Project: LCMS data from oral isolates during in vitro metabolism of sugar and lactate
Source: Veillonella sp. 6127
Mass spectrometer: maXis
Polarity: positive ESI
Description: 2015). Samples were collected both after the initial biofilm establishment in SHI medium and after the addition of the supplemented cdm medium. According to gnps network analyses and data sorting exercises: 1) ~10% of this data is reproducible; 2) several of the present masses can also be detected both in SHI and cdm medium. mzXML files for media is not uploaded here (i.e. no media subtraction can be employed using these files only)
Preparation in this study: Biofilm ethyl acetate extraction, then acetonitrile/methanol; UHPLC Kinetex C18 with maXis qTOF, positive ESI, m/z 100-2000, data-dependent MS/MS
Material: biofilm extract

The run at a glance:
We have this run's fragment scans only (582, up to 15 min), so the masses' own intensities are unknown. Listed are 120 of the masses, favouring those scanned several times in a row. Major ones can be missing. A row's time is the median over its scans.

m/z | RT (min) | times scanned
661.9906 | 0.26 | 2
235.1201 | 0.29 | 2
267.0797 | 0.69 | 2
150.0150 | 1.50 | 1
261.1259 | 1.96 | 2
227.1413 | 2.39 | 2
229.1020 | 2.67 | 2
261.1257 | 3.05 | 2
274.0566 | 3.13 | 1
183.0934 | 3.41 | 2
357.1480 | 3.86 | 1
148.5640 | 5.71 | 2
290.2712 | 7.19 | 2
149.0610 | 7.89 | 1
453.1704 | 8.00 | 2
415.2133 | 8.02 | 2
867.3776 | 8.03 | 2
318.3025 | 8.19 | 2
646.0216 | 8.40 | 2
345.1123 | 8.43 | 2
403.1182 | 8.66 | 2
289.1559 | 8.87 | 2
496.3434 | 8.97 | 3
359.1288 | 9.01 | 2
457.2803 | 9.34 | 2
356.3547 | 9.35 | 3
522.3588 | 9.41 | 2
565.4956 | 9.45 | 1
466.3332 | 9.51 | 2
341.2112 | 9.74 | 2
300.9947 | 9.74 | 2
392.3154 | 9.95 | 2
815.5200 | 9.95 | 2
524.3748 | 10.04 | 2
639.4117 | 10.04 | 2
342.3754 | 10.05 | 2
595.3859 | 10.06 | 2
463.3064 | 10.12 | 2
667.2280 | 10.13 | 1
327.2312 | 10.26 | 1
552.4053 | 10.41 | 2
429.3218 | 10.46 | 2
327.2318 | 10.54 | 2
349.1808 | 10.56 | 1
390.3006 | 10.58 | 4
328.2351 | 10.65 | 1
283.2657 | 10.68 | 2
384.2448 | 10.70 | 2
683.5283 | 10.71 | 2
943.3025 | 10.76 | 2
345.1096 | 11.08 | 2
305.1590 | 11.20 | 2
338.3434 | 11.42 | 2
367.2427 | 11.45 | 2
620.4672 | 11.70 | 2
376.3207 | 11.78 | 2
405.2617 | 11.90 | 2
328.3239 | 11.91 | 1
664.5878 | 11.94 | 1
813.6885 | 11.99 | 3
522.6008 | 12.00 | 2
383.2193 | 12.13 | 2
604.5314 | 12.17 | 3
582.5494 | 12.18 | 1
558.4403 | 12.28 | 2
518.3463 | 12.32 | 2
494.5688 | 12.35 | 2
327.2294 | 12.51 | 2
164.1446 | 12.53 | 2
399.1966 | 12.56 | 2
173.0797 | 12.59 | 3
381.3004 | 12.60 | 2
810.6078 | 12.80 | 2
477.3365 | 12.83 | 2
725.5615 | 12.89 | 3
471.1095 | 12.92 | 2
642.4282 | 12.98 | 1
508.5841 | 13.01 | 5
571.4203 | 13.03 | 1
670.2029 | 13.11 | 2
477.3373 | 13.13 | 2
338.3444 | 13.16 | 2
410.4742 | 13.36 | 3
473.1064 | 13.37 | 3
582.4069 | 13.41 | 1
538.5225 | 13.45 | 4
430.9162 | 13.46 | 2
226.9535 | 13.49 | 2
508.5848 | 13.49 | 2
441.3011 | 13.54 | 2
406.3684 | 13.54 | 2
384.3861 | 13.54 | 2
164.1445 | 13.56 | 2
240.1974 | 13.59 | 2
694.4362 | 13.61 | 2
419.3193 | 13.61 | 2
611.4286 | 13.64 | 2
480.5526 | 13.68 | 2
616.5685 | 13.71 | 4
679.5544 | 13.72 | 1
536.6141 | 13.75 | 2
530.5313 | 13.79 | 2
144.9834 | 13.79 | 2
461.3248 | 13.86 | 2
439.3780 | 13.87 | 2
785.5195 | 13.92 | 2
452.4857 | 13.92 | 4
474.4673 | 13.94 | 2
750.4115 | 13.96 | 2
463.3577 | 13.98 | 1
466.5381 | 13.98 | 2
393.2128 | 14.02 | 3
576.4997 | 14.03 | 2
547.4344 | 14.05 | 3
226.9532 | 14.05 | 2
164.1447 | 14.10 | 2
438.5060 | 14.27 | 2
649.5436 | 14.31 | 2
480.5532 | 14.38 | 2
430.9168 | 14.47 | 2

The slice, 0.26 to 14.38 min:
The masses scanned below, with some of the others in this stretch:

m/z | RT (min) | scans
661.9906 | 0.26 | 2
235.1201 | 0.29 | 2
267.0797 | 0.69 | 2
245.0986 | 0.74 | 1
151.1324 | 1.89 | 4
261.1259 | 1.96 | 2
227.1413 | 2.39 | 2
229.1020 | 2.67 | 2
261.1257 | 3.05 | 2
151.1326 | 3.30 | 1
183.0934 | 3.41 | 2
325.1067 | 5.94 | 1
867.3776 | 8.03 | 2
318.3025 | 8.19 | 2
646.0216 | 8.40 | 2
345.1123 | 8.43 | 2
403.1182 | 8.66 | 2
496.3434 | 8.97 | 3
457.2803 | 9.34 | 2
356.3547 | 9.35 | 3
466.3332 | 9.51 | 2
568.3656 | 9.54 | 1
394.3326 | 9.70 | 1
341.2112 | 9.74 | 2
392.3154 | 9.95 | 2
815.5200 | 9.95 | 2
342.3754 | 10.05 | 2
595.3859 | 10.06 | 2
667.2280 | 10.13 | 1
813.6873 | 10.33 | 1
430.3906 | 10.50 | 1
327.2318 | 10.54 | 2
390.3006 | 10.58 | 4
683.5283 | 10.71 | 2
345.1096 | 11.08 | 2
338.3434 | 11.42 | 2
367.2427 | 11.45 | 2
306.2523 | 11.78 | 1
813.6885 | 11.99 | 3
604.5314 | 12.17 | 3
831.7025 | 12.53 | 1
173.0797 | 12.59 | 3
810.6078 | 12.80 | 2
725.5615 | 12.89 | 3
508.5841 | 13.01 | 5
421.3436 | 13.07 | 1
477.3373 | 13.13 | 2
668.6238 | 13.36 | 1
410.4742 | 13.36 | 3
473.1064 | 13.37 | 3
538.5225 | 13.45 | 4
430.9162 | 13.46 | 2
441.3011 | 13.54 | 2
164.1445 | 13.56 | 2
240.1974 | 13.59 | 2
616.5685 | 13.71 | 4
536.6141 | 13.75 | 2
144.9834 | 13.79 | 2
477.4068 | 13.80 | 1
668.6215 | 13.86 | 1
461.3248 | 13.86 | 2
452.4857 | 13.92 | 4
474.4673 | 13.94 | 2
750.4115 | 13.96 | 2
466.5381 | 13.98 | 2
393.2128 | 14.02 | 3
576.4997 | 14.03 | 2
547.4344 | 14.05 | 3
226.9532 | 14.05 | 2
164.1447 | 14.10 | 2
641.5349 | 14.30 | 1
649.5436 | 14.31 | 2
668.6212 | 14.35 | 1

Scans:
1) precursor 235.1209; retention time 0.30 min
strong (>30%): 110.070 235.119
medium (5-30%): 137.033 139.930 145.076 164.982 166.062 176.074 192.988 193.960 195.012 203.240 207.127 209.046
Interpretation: Ion formula C11H15N4O2+; adduct and structure open. A better scan would help confirm this.

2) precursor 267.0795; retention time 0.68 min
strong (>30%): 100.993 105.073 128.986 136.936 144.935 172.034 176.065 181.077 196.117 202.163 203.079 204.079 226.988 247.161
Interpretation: Best ion formula, uncertain: C10H16N2NaO3S+. A better scan would help confirm this.

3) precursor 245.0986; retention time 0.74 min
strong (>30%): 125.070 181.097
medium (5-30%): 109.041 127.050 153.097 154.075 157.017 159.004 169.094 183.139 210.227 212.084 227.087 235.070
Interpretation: Likely formula C10H16N2O3S ([M+H]+, ion C10H17N2O3S+). A better scan would help confirm this. Confidence 0.72.
Chance of each structure for C10H16N2O3S [M+H]+:
  Cyclo(L-Pro-OMet), C[S+]([O-])CCC1NC(=O)C2CCCN2C1=O, p=0.15
  not listed, p=0.85
Assigned peaks:
  m/z 125.070 C6H9N2O+
  m/z 127.050 C5H7N2O2+
  m/z 181.097 C9H13N2O2+
  m/z 227.087 C10H15N2O2S+

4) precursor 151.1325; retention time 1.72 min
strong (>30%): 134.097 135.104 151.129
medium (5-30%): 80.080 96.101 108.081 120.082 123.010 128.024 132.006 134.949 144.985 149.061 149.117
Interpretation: Small ions: 149.117 C7H17O3+. No confident formula. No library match.

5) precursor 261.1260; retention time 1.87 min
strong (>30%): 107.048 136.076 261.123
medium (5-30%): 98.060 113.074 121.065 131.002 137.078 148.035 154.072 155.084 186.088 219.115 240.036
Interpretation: Tentatively cyclo(tyrosyl-prolyl), O=C1NC(Cc2ccc(O)cc2)C(=O)N2CCCC12 or a related isomer (C14H16N2O3, [M+H]+).

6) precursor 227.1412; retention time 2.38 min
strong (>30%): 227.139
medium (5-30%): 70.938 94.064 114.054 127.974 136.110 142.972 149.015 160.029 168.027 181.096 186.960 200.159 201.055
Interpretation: Best ion formula, uncertain: C11H19N2O3+. A better scan would help confirm this.

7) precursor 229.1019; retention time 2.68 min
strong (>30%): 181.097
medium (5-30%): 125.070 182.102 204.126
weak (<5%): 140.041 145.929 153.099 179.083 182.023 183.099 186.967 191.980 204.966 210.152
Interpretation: Tentatively cyclo(methionylpropyl), CSCCC1NC(=O)C2CCCN2C1=O or a related isomer (C10H16N2O2S, [M+H]+). A better scan would help confirm this. Confidence 0.55.
Assigned peaks:
  m/z 125.070 C6H9N2O+
  m/z 179.083 C6H15N2O2S+
  m/z 181.097 C9H13N2O2+

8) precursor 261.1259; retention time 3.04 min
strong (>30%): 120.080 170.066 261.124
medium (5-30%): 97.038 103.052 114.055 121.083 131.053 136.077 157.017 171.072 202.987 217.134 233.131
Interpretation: Likely formula C14H16N2O3 ([M+H]+, ion C14H17N2O3+).

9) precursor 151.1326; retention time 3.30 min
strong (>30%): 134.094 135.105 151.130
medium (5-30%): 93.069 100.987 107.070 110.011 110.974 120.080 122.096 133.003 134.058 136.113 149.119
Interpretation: Small ions: 107.070 C4H11O3+. No confident formula. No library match.

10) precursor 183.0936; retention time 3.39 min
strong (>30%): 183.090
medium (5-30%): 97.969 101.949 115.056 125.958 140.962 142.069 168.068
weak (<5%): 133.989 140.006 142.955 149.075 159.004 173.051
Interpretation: Ion formula C12H11N2+; adduct and structure open. A better scan would help confirm this.

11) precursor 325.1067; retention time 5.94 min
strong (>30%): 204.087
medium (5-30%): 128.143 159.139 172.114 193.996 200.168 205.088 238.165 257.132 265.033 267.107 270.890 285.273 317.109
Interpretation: Likely formula C12H24N2O2S3 ([M+H]+, ion C12H25N2O2S3+). A better scan would help confirm this. Confidence 0.83.
Chance of each structure for C12H24N2O2S3 [M+H]+:
  CCCCN(CCCC)C(=S)SSCC(N)C(=O)O (in silico), p=0.17
  not listed, p=0.83
Assigned peaks:
  m/z 128.143 C8H18N+
  m/z 159.139 C9H19O2+
  m/z 204.087 C9H18NS2+
  m/z 257.132 C12H21N2O2S+

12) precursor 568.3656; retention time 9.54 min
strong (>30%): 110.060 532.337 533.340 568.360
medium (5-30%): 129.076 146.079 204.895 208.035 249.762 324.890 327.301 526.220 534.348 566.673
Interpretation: Losses from the precursor: 2 H2O to 532.337. Small ions: 146.079 C6H12NO3+. No confident formula. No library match.

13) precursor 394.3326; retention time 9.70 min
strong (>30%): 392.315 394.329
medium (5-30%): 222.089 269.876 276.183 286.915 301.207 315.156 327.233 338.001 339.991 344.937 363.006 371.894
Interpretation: Best ion formula, uncertain: C22H45NNaO3+. This ion alone may not settle the call.

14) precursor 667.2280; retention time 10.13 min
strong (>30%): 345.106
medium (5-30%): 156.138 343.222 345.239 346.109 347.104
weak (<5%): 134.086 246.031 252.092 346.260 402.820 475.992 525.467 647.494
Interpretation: Ranked ion formulas (unconfirmed): C35H36N2NaO10+ 0.09. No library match.

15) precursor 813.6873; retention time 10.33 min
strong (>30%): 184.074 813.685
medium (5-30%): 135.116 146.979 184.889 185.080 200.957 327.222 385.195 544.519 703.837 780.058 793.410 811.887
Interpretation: Likely formula C47H93N2O6P ([M+H]+, ion C47H94N2O6P+). Confidence 0.75. Class: Sphingolipids.
Assigned peaks:
  m/z 135.116 C10H15+
  m/z 813.685 precursor

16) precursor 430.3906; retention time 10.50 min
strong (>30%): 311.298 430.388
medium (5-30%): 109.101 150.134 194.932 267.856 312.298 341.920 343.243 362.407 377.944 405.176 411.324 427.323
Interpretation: Best ion formula, uncertain: C25H52NO4+. A better scan would help confirm this. Much of the strong signal is not assigned to this ion.

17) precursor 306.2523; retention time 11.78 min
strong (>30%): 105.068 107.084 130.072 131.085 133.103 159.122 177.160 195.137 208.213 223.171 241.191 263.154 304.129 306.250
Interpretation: Best ion formula, uncertain: C20H33O2+. What was isolated is the M+1 isotope of that ion.

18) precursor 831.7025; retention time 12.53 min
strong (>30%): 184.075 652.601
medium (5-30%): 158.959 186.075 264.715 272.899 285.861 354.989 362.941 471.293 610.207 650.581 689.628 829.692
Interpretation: Tentatively the lipid SM 42:1;O3 (C47H95N2O7P, [M+H]+). A better scan would help confirm this. Confidence 0.69.
Assigned peaks:
  m/z 158.959 C3N2O4P+
  m/z 186.075 C8H12NO4+
  m/z 652.601 C44H78NO2+

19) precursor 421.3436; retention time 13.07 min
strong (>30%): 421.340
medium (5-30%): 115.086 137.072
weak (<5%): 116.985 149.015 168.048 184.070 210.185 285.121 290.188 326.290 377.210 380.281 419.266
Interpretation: Small ions: 115.086 C5H11N2O+. No confident formula. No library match.

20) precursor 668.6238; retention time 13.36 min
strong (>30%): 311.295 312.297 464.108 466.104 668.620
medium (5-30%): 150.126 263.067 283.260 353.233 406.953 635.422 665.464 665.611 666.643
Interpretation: Best ion formula, uncertain: C41H82NO5+. Much of the strong signal is not assigned to this ion.

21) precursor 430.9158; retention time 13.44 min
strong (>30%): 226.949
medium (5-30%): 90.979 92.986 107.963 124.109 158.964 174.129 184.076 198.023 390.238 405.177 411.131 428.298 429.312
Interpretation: No confident formula. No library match.

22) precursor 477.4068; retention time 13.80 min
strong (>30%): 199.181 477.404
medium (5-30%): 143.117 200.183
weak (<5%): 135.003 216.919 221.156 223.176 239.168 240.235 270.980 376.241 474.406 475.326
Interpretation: Ranked ion formulas (unconfirmed): C29H53N2O3+ 0.13. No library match.

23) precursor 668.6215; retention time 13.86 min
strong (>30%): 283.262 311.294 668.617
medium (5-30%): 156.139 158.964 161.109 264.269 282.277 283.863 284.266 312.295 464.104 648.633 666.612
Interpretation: Best ion formula, uncertain: C41H82NO5+. Confidence 0.60.
Assigned peaks:
  m/z 156.139 C9H18NO+
  m/z 264.269 C18H34N+
  m/z 282.277 C18H36NO+
  m/z 283.262 C18H35O2+
  m/z 311.294 C20H39O2+
  m/z 668.617 precursor

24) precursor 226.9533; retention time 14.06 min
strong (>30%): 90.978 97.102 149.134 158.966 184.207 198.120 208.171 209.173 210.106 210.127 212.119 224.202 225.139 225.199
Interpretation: No confident formula. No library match.

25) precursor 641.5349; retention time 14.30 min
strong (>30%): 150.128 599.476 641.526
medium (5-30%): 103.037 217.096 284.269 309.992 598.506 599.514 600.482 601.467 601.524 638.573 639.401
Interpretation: Small ions: 150.128 C10H16N+, 103.037 C4H7O3+. No confident formula. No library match.

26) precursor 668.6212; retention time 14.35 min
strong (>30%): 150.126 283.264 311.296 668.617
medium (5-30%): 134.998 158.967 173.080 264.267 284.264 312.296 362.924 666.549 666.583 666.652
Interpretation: Best ion formula, uncertain: C41H82NO5+.

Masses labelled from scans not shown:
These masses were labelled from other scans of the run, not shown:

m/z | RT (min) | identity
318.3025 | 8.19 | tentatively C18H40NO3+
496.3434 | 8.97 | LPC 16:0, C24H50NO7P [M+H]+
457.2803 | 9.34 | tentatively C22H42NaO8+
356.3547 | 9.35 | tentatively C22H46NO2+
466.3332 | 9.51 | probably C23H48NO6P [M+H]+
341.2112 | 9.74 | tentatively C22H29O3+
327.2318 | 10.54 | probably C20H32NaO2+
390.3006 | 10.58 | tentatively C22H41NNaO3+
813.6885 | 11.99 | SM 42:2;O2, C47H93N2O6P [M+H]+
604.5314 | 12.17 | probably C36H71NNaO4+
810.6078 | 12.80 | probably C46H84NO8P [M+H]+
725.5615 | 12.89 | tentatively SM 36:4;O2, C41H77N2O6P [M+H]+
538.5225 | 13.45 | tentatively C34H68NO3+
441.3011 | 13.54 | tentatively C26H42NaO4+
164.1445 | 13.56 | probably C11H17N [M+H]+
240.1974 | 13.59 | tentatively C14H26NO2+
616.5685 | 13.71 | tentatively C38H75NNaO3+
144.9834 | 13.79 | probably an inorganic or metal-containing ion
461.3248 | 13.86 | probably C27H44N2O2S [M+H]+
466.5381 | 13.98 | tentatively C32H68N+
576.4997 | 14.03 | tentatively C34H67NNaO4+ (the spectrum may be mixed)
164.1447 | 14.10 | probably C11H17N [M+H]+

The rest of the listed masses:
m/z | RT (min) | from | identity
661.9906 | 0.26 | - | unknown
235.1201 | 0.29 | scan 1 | probably C11H15N4O2+
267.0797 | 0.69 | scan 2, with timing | probably [M+Na]+ of the molecule that gives 245.0986 (C10H16N2O3S)
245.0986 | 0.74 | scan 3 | probably C10H16N2O3S [M+H]+
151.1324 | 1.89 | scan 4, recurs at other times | unknown (perhaps background, or a peak's tail)
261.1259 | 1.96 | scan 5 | tentatively cyclo(tyrosyl-prolyl) or an isomer, C14H16N2O3 [M+H]+
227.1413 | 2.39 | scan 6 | tentatively C11H19N2O3+
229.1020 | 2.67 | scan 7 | tentatively cyclo(methionylpropyl) or an isomer, C10H16N2O2S [M+H]+
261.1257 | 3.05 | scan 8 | probably C14H16N2O3 [M+H]+
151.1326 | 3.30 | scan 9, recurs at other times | unknown (perhaps background, or a peak's tail)
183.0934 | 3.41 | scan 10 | probably C12H11N2+
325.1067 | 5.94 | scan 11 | probably C12H24N2O2S3 [M+H]+
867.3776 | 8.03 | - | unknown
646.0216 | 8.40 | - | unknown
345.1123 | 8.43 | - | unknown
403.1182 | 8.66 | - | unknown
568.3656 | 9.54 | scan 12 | unknown
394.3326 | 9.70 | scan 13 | tentatively C22H45NNaO3+
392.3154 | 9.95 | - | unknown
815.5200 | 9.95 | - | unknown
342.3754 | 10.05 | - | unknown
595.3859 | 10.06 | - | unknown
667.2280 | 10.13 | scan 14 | unknown
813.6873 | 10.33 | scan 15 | probably C47H93N2O6P [M+H]+
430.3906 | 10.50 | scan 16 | tentatively C25H52NO4+ (the spectrum may be mixed)
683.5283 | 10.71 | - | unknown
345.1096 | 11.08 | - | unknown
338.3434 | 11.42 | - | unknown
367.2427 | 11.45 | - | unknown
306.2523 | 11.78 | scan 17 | perhaps an isotope peak of C20H33O2+
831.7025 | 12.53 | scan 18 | tentatively SM 42:1;O3, C47H95N2O7P [M+H]+
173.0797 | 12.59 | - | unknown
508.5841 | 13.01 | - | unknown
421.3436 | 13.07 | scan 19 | unknown
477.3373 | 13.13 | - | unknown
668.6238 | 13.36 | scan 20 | tentatively C41H82NO5+ (the spectrum may be mixed)
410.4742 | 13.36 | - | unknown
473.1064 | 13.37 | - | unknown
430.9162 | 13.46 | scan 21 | unknown
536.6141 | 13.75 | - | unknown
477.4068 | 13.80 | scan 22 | unknown
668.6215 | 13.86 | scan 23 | tentatively C41H82NO5+
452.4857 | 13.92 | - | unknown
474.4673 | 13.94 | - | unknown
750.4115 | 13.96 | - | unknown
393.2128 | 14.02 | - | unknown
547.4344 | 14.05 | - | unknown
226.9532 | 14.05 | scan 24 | unknown
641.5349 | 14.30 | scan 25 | unknown
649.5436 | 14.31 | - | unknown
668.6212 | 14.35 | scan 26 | tentatively C41H82NO5+

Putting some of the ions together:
- At 0.74 min, 2 masses probably come from one molecule, C10H16N2O3S: 245.0986 [M+H]+ and 267.0797 [M+Na]+.